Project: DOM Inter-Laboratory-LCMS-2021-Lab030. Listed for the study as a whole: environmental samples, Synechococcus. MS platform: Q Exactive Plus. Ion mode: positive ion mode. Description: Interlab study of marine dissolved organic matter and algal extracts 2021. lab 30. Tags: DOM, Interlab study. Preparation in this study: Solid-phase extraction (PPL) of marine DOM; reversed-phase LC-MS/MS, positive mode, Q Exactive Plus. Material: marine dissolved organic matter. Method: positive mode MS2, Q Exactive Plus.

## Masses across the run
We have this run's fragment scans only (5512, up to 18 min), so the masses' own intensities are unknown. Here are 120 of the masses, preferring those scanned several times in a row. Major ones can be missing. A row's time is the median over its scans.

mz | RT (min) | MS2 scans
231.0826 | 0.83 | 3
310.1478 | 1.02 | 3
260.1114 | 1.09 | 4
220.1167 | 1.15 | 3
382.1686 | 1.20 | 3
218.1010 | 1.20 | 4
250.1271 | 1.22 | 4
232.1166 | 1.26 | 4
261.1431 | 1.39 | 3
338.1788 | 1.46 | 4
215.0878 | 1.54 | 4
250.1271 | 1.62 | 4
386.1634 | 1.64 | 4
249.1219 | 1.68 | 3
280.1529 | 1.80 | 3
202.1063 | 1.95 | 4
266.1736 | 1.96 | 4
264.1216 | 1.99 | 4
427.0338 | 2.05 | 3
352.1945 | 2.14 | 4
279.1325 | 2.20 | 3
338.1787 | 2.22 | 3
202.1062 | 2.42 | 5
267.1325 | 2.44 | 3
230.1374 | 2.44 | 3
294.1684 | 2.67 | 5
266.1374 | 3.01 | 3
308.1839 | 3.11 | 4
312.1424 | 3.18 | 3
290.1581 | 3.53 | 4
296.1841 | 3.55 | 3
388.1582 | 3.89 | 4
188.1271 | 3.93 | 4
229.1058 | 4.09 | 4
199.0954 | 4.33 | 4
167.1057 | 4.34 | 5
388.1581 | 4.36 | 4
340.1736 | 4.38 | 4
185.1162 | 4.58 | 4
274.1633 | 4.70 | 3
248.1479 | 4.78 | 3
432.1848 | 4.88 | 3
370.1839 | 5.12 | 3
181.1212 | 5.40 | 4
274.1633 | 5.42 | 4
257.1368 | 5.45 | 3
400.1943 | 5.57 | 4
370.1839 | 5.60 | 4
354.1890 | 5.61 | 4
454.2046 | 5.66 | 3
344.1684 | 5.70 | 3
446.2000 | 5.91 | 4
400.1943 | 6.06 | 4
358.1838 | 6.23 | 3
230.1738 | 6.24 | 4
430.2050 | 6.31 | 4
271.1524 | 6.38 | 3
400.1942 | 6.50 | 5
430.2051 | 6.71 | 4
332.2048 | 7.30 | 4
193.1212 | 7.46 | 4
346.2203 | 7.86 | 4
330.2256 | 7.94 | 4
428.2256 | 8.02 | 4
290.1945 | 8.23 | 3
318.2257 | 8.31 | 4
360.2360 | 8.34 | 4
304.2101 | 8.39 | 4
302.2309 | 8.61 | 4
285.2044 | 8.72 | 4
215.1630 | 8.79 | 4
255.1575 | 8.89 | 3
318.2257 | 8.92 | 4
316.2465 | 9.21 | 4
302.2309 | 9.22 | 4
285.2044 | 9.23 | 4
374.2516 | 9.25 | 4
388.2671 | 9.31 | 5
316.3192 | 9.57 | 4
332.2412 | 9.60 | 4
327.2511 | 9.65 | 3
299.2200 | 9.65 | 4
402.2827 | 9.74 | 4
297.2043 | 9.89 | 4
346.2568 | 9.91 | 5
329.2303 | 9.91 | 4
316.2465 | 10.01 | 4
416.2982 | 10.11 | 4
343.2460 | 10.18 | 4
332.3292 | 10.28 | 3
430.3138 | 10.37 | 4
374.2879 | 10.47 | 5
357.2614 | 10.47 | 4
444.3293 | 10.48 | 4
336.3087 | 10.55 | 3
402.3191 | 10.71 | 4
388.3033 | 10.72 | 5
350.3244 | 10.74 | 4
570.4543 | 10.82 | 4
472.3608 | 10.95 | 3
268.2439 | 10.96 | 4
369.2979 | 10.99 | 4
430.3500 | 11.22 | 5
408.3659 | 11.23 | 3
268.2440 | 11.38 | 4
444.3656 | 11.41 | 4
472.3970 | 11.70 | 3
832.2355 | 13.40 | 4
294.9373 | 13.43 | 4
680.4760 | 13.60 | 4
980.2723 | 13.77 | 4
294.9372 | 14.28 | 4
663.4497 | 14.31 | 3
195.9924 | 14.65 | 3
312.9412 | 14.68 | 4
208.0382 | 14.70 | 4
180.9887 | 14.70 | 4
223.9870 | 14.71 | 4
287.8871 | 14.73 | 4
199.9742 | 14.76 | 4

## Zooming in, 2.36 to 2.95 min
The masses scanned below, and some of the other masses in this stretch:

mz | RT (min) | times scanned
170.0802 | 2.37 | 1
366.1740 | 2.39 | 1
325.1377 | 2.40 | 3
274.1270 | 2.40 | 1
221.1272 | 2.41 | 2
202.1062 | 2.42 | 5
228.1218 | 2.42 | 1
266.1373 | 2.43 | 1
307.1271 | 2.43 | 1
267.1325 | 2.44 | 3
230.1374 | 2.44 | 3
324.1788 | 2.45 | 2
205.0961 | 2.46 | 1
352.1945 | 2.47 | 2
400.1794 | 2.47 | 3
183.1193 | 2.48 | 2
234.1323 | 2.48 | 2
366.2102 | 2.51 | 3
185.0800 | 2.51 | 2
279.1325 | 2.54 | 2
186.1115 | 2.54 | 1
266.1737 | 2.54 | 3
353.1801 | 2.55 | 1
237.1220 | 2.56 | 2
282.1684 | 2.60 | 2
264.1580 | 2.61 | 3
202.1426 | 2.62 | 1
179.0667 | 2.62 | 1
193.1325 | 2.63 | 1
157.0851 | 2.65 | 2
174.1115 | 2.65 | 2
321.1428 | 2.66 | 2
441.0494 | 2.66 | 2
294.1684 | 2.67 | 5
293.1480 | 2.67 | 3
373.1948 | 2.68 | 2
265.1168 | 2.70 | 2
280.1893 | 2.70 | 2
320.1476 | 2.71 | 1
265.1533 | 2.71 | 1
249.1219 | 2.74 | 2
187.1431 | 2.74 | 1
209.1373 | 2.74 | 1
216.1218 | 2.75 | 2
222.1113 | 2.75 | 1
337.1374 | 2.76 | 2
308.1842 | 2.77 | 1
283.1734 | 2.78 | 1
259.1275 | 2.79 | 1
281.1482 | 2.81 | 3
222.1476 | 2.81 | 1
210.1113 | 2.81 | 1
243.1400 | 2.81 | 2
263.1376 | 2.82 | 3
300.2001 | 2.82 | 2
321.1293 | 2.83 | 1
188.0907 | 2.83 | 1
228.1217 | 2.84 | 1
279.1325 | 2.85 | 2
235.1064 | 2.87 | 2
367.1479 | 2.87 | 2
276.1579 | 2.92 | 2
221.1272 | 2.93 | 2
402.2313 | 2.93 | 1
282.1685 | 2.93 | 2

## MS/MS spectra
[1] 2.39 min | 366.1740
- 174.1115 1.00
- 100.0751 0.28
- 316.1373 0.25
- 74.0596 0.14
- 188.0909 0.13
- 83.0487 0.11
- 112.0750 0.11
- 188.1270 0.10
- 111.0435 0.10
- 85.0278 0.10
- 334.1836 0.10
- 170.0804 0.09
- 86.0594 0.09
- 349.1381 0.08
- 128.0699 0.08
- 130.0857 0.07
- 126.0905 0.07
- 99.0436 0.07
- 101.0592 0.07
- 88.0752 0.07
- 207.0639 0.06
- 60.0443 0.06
Ion C15H28NO9+, likely [M+H]+ of C15H27NO9; structure open. (p = 0.73).
Peak formulas, by exact mass:
  60.0443 C2H6NO+
  74.0596 C3H8NO+
  83.0487 C5H7O+
  85.0278 C4H5O2+
  86.0594 C4H8NO+
  88.0752 C4H10NO+
  99.0436 C5H7O2+
  100.0751 C5H10NO+
  101.0592 C5H9O2+
  111.0435 C6H7O2+
  112.0750 C6H10NO+
  126.0905 C7H12NO+
  128.0699 C6H10NO2+
  130.0857 C6H12NO2+
  170.0804 C8H12NO3+
  174.1115 C8H16NO3+
  188.0909 C8H14NO4+
  188.1270 C9H18NO3+
  316.1373 C14H22NO7+

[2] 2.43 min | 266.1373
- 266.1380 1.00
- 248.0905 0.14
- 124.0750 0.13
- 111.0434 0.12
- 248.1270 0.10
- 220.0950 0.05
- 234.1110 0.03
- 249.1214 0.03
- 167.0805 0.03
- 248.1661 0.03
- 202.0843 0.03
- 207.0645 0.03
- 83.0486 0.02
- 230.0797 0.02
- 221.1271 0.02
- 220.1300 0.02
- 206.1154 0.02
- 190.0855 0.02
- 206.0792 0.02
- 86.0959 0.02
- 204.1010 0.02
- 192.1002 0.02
Ion formula C14H20NO4+; adduct and structure open. (p = 0.99).
Peak formulas, by exact mass:
  83.0486 C5H7O+
  86.0959 C5H12N+
  111.0434 C6H7O2+
  124.0750 C7H10NO+
  190.0855 C11H12NO2+
  192.1002 C11H14NO2+
  202.0843 C12H12NO2+
  204.1010 C12H14NO2+
  206.0792 C11H12NO3+
  206.1154 C12H16NO2+
  207.0645 C11H11O4+
  220.0950 C12H14NO3+
  234.1110 C13H16NO3+
  248.1270 C14H18NO3+
  266.1380 precursor

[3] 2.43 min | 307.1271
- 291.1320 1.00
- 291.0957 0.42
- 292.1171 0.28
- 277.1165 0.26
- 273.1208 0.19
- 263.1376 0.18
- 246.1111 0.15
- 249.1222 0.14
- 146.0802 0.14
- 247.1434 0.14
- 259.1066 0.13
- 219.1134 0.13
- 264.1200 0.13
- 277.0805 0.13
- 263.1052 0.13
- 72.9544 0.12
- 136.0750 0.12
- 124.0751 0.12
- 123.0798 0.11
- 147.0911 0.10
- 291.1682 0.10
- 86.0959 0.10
Ion formula C15H19N2O5+; adduct and structure open. A better scan would help confirm this. (p = 0.96).
Peak formulas, by exact mass:
  86.0959 C5H12N+
  123.0798 C8H11O+
  124.0751 C7H10NO+
  136.0750 C8H10NO+
  146.0802 C6H12NO3+
  147.0911 C9H11N2+
  246.1111 C14H16NO3+
  249.1222 C13H17N2O3+
  259.1066 C14H15N2O3+
  263.1376 C14H19N2O3+
  277.0805 C13H13N2O5+
  277.1165 C14H17N2O4+
  291.0957 C14H15N2O5+

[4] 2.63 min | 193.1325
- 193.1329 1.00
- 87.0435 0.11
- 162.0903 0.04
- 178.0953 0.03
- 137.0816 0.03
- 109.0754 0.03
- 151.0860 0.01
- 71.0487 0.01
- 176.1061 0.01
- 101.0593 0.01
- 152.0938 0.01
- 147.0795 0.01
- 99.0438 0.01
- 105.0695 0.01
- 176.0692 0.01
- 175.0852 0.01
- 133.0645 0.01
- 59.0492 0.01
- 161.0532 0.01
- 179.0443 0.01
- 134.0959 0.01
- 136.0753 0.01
Ion C11H17N2O+, likely [M+H]+ of C11H16N2O; structure open.

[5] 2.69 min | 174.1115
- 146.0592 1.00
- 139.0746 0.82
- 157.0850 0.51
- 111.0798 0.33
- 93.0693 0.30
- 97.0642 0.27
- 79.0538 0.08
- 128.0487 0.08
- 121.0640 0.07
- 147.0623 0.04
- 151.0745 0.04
Ion C8H16NO3+, likely [M+NH4]+ of C8H12O3; structure open. (p = 0.95).
Peak formulas, by exact mass:
  79.0538 C6H7+
  93.0693 C7H9+
  97.0642 C6H9O+
  111.0798 C7H11O+
  121.0640 C8H9O+
  139.0746 C8H11O2+
  157.0850 C8H13O3+

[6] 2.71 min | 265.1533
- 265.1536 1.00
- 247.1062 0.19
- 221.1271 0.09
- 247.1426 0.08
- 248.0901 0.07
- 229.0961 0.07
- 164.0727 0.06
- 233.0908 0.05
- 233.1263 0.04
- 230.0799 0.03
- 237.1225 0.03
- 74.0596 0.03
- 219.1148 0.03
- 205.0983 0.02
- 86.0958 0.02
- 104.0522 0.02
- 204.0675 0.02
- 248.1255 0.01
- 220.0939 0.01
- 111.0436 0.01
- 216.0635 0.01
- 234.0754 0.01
Tentative composition C14H21N2O3+.

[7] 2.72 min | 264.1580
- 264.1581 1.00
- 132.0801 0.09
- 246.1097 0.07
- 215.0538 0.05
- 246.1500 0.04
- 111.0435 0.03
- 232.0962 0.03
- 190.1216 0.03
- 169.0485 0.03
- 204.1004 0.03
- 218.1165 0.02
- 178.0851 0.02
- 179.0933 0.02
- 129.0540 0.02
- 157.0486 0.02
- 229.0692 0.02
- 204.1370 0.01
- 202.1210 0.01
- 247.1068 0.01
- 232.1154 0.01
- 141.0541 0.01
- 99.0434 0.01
Tentative composition C15H22NO3+. (p = 0.85).
Peak formulas, by exact mass:
  99.0434 C5H7O2+
  111.0435 C6H7O2+
  129.0540 C6H9O3+
  132.0801 C9H10N+
  141.0541 C7H9O3+
  178.0851 C10H12NO2+
  179.0933 C10H13NO2+•
  190.1216 C12H16NO+
  202.1210 C13H16NO+
  204.1004 C12H14NO2+
  204.1370 C13H18NO+
  218.1165 C13H16NO2+
  264.1581 precursor

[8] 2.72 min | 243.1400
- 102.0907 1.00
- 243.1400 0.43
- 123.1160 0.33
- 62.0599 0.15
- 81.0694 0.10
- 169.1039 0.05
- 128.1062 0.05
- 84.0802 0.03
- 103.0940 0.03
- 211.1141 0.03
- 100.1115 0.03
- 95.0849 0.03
Small ions: 123.1160 C9H15+, 81.0694 C6H9+. No formula scored well. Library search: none.

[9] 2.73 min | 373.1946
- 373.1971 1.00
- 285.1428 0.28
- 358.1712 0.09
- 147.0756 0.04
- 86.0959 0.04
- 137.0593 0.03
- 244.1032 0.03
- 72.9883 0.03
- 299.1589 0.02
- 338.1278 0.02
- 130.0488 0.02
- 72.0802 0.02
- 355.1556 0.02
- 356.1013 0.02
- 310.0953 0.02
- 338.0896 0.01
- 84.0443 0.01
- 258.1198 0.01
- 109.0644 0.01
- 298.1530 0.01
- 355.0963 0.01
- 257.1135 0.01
Small ions: 147.0756 C5H11N2O3+, 137.0593 C8H9O2+, 130.0488 C5H8NO3+, 86.0959 C5H12N+, 72.0802 C4H10N+. Tentative formulas, best first: C17H29N2O7+, score 0.36. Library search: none.

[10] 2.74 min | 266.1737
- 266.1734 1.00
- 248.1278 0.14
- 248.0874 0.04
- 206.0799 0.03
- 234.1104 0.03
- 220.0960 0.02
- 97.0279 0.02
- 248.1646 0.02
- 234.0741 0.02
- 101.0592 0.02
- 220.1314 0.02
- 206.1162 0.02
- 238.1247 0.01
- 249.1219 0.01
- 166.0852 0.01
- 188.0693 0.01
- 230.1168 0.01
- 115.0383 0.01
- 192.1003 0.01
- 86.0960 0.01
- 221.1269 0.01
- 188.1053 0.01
Tentative composition C15H24NO3+.

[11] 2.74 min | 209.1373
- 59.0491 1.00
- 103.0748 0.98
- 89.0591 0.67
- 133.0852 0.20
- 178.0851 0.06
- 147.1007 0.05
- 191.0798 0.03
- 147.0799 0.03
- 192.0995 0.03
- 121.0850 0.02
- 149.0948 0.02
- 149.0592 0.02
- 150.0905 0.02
[M+H]+ of C9H20O5, probably COCCOCCOCCOCCO. (p = 0.82).
Peak formulas, by exact mass:
  59.0491 C3H7O+
  89.0591 C4H9O2+
  103.0748 C5H11O2+ (*CCOCCOC)
  133.0852 C6H13O3+
  147.1007 C7H15O3+ (*CCOCCOCCOC)
Ranked candidates for C9H20O5 [M+H]+:
  82% COCCOCCOCCOCCO
  18% something else

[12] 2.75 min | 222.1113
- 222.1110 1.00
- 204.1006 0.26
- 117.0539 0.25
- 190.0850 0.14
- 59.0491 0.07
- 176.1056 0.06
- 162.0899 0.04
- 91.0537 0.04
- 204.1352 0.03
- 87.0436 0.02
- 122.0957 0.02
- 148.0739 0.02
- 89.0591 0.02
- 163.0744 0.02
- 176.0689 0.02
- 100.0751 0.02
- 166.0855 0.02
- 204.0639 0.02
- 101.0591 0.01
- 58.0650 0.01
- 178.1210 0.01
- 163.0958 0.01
Ion formula C12H16NO3+; adduct and structure open. (p = 1.00).
Peak formulas, by exact mass:
  58.0650 C3H8N+
  59.0491 C3H7O+
  87.0436 C4H7O2+
  91.0537 C7H7+
  100.0751 C5H10NO+
  101.0591 C5H9O2+
  117.0539 C5H9O3+
  122.0957 C8H12N+
  148.0739 C9H10NO+
  162.0899 C10H12NO+
  163.0744 C10H11O2+
  166.0855 C9H12NO2+
  176.0689 C10H10NO2+
  176.1056 C11H14NO+
  178.1210 C11H16NO+
  190.0850 C11H12NO2+
  204.1006 C12H14NO2+
  222.1110 precursor

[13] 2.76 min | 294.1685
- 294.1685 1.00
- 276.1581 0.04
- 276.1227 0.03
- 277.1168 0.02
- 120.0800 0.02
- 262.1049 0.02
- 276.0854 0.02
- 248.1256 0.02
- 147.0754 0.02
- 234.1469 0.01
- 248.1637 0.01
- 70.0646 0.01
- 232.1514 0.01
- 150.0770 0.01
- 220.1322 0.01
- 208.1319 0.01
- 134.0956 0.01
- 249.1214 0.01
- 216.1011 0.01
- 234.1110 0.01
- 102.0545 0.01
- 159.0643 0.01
Ion formula C16H24NO4+; adduct and structure open. (p = 1.00).
Peak formulas, by exact mass:
  70.0646 C4H8N+
  102.0545 C4H8NO2+
  120.0800 C8H10N+
  134.0956 C9H12N+
  159.0643 C7H11O4+
  208.1319 C12H18NO2+
  216.1011 C13H14NO2+
  220.1322 C13H18NO2+
  234.1110 C13H16NO3+
  234.1469 C14H20NO2+
  248.1637 C15H22NO2+
  276.1581 C16H22NO3+
  294.1685 precursor

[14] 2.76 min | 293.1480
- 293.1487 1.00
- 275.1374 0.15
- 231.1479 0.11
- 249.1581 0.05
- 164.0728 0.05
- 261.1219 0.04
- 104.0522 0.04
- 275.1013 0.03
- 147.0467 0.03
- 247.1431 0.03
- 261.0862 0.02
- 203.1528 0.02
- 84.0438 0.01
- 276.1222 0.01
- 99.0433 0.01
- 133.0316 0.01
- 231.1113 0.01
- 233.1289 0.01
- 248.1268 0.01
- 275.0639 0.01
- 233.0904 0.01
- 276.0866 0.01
Tentative composition C15H21N2O4+. (p = 0.52).
Peak formulas, by exact mass:
  84.0438 C4H6NO+
  99.0433 C5H7O2+
  203.1528 C13H19N2+
  231.1113 C13H15N2O2+
  231.1479 C14H19N2O+
  233.0904 C12H13N2O3+
  247.1431 C14H19N2O2+
  248.1268 C14H18NO3+
  249.1581 C14H21N2O2+
  261.1219 C14H17N2O3+
  275.1374 C15H19N2O3+
  276.1222 C15H18NO4+
  293.1487 precursor

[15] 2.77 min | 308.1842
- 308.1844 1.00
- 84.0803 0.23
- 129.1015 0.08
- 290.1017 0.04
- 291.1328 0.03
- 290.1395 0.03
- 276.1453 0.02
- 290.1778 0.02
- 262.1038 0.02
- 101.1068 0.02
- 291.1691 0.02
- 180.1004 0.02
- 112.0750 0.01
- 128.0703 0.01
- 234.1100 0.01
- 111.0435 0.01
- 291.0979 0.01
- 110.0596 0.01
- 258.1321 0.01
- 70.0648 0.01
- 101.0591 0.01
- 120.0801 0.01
Tentative composition C17H26NO4+. A better scan would help confirm this. (p = 0.78).
Peak formulas, by exact mass:
  70.0648 C4H8N+
  84.0803 C5H10N+
  101.0591 C5H9O2+
  110.0596 C6H8NO+
  111.0435 C6H7O2+
  112.0750 C6H10NO+
  120.0801 C8H10N+
  128.0703 C6H10NO2+
  180.1004 C10H14NO2+
  308.1844 precursor

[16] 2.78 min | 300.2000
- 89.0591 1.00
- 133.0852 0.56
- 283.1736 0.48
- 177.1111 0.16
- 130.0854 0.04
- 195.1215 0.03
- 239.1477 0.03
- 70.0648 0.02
Hexaethylene glycol, OCCOCCOCCOCCOCCOCCO; C12H26O7, [M+NH4]+. No standard was run. (p = 0.95).
Peak formulas, by exact mass:
  89.0591 C4H9O2+ (*CCOCCO)
  133.0852 C6H13O3+ (*CCOCCOCCO)
  283.1736 C12H27O7+
Ranked candidates for C12H26O7 [M+NH4]+:
  95% Hexaethylene glycol, OCCOCCOCCOCCOCCOCCO
  5% something else

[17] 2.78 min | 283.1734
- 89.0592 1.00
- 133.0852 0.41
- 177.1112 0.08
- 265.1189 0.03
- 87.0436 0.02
Elutes with scan 16, and together they fit one molecule, C12H26O7, as [M+NH4]+ there and [M+H]+ here. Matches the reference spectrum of Hexaethylene glycol. Formula C12H26O7, ion [M+H]+, structure OCCOCCOCCOCCOCCOCCO.
Peak formulas, by exact mass:
  87.0436 C4H7O2+
  89.0592 C4H9O2+ (*CCOCCO)
  133.0852 C6H13O3+ (*CCOCCOCCO)
  177.1112 C8H17O4+ (*CCOCCOCCOCCO)

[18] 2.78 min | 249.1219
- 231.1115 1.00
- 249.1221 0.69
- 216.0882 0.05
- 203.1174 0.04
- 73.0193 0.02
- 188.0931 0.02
Ion formula C13H17N2O3+; adduct and structure open. (p = 1.00).
Peak formulas, by exact mass:
  231.1115 C13H15N2O2+
  249.1221 precursor

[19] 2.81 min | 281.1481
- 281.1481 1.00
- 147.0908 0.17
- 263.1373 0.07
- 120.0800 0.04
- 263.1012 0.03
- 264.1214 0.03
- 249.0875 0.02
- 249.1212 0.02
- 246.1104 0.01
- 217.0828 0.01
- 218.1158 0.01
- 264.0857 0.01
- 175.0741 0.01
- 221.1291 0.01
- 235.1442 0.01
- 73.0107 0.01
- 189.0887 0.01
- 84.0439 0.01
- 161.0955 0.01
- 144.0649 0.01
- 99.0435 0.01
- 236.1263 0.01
Ion formula C14H21N2O4+; adduct and structure open. (p = 0.94).
Peak formulas, by exact mass:
  84.0439 C4H6NO+
  99.0435 C5H7O2+
  120.0800 C8H10N+
  144.0649 C6H10NO3+
  147.0908 C9H11N2+
  161.0955 C11H13O+
  175.0741 C11H11O2+
  218.1158 C13H16NO2+
  236.1263 C13H18NO3+
  246.1104 C14H16NO3+
  249.1212 C13H17N2O3+
  263.1373 C14H19N2O3+
  264.1214 C14H18NO4+
  281.1481 precursor

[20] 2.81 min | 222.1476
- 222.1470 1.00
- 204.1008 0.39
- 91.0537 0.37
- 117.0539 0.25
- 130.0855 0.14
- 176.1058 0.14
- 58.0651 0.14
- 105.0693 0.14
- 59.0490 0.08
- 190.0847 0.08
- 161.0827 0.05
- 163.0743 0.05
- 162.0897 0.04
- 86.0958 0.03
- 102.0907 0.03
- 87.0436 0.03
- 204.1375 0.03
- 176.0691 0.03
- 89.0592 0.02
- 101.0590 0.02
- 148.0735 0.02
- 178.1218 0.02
Tentative composition C13H20NO2+. (p = 0.79).
Peak formulas, by exact mass:
  58.0651 C3H8N+
  59.0490 C3H7O+
  86.0958 C5H12N+
  87.0436 C4H7O2+
  91.0537 C7H7+
  101.0590 C5H9O2+
  102.0907 C5H12NO+
  105.0693 C8H9+
  130.0855 C6H12NO2+
  161.0827 C10H11NO+•
  162.0897 C10H12NO+
  163.0743 C10H11O2+
  176.1058 C11H14NO+
  178.1218 C11H16NO+
  204.1375 C13H18NO+
  222.1470 precursor

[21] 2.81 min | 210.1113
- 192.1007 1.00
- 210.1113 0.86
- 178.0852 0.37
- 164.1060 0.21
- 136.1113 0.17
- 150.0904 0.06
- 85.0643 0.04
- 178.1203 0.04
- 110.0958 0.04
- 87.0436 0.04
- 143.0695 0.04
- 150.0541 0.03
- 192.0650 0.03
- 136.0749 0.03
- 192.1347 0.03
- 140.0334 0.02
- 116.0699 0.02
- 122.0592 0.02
Ion C11H16NO3+, likely [M+H]+ of C11H15NO3; structure open. (p = 0.93).
Peak formulas, by exact mass:
  85.0643 C5H9O+
  136.1113 C9H14N+
  150.0904 C9H12NO+
  164.1060 C10H14NO+
  178.0852 C10H12NO2+
  192.1007 C11H14NO2+
  210.1113 precursor

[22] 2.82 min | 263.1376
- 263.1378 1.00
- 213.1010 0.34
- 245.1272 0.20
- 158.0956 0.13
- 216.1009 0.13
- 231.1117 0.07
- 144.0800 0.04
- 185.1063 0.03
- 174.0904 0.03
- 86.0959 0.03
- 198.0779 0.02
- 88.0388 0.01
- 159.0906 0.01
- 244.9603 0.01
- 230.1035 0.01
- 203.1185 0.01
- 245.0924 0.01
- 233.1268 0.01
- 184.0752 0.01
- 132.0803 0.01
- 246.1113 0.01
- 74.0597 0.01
Ion formula C14H19N2O3+; adduct and structure open. (p = 1.00).
Peak formulas, by exact mass:
  86.0959 C5H12N+
  88.0388 C3H6NO2+
  144.0800 C10H10N+
  158.0956 C11H12N+
  174.0904 C11H12NO+
  185.1063 C12H13N2+
  213.1010 C13H13N2O+
  216.1009 C13H14NO2+
  231.1117 C13H15N2O2+
  245.1272 C14H17N2O2+
  263.1378 precursor

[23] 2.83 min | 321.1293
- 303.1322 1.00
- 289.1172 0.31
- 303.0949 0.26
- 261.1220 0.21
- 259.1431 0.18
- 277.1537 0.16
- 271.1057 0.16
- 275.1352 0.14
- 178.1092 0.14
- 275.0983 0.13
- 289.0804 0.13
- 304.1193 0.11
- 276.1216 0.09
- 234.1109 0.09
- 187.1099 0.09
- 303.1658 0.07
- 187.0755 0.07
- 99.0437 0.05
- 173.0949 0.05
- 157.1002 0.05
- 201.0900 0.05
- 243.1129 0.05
Appears at about the same time as scan 16, and the two masses fit one molecule, C12H26O7, as [M+NH4]+ there and [M+K]+ here. Without that clue: Small ions: 157.1002 C12H13+, 99.0437 C5H7O2+. No formula scored well. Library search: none.

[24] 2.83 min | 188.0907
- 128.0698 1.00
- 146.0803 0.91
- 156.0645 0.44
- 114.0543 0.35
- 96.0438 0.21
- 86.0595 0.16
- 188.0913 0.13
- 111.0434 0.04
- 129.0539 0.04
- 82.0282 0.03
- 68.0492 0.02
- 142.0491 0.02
Ion formula C8H14NO4+; adduct and structure open. (p = 1.00).
Peak formulas, by exact mass:
  86.0595 C4H8NO+
  96.0438 C5H6NO+
  111.0434 C6H7O2+
  114.0543 C5H8NO2+
  128.0698 C6H10NO2+
  146.0803 C6H12NO3+
  156.0645 C7H10NO3+
  188.0913 precursor

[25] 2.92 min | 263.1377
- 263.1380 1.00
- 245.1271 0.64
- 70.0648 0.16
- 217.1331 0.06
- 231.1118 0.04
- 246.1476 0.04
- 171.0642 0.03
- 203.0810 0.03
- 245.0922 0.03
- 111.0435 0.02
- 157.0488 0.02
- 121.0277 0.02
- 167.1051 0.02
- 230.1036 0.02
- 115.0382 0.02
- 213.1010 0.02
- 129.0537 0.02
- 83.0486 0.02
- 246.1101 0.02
Ion formula C14H19N2O3+; adduct and structure open. Possibly formed in the source. (p = 0.99).
Peak formulas, by exact mass:
  70.0648 C4H8N+
  203.0810 C11H11N2O2+
  217.1331 C13H17N2O+
  231.1118 C13H15N2O2+
  245.1271 C14H17N2O2+
  263.1380 precursor

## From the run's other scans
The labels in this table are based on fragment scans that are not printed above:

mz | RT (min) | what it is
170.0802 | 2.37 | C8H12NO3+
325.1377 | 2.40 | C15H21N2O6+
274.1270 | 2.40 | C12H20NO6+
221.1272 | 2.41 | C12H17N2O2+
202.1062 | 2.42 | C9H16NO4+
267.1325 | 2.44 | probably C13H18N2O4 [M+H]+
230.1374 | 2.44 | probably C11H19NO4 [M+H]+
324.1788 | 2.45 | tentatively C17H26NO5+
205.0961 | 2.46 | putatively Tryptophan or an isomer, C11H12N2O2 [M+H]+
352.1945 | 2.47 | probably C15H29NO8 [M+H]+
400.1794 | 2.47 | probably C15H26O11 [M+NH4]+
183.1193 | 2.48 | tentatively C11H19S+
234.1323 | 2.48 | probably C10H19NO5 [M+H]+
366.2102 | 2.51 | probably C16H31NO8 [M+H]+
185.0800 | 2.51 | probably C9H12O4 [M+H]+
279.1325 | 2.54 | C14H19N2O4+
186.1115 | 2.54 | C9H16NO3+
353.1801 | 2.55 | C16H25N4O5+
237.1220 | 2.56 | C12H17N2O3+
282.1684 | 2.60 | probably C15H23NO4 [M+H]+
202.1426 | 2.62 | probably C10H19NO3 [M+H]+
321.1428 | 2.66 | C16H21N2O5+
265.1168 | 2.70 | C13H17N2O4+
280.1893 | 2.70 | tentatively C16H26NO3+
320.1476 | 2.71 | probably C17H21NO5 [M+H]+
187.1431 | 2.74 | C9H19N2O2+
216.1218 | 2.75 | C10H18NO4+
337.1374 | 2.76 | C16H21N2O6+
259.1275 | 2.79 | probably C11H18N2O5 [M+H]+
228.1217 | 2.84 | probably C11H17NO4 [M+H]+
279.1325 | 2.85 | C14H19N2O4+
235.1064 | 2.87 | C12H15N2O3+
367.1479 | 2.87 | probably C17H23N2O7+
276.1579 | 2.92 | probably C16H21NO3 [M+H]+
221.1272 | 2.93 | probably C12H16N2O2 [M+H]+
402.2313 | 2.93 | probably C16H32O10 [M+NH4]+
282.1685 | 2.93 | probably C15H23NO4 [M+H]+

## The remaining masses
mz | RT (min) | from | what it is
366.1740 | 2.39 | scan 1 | probably C15H27NO9 [M+H]+
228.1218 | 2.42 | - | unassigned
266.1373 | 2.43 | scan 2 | C14H20NO4+
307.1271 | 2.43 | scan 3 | probably C15H19N2O5+
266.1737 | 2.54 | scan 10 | tentatively C15H24NO3+
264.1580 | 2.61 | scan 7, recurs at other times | tentatively C15H22NO3+ (perhaps background, or a peak's tail)
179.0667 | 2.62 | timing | probably [M+Na]+ of the molecule that gives 174.1115 (C8H12O3)
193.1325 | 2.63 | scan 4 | probably C11H16N2O [M+H]+
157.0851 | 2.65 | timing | probably [M+H]+ of the molecule that gives 174.1115 (C8H12O3)
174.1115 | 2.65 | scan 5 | probably C8H12O3 [M+NH4]+
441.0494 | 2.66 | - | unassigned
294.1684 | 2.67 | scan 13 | C16H24NO4+
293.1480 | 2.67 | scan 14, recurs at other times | tentatively C15H21N2O4+ (perhaps background, or a peak's tail)
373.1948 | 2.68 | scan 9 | unassigned
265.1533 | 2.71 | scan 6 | tentatively C14H21N2O3+
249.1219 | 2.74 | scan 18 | C13H17N2O3+
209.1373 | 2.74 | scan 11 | likely COCCOCCOCCOCCO, C9H20O5 [M+H]+, usually a lab contaminant
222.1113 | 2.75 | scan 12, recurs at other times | C12H16NO3+ (perhaps background, or a peak's tail)
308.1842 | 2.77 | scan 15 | tentatively C17H26NO4+
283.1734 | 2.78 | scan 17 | putatively Hexaethylene glycol, C12H26O7 [M+H]+, usually a lab contaminant
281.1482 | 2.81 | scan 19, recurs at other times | C14H21N2O4+ (perhaps background, or a peak's tail)
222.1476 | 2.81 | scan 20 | tentatively C13H20NO2+
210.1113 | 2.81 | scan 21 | probably C11H15NO3 [M+H]+
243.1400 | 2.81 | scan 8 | unassigned
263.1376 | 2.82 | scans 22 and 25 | C14H19N2O3+
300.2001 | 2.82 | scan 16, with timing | probably [M+NH4]+ of the molecule that gives 283.1734 (putatively Hexaethylene glycol), usually a lab contaminant
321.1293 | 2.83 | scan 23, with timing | probably [M+K]+ of the molecule that gives 283.1734 (putatively Hexaethylene glycol), usually a lab contaminant
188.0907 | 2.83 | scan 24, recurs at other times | C8H14NO4+ (perhaps background, or a peak's tail)

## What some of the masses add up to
- At 2.65 min, 3 masses probably come from one molecule, C8H12O3: 174.1115 [M+NH4]+, 157.0851 [M+H]+ and 179.0667 [M+Na]+.
- At 2.78 min, 3 masses probably come from one molecule, putatively Hexaethylene glycol (C12H26O7), usually a lab contaminant: 283.1734 [M+H]+, 300.2001 [M+NH4]+ and 321.1293 [M+K]+.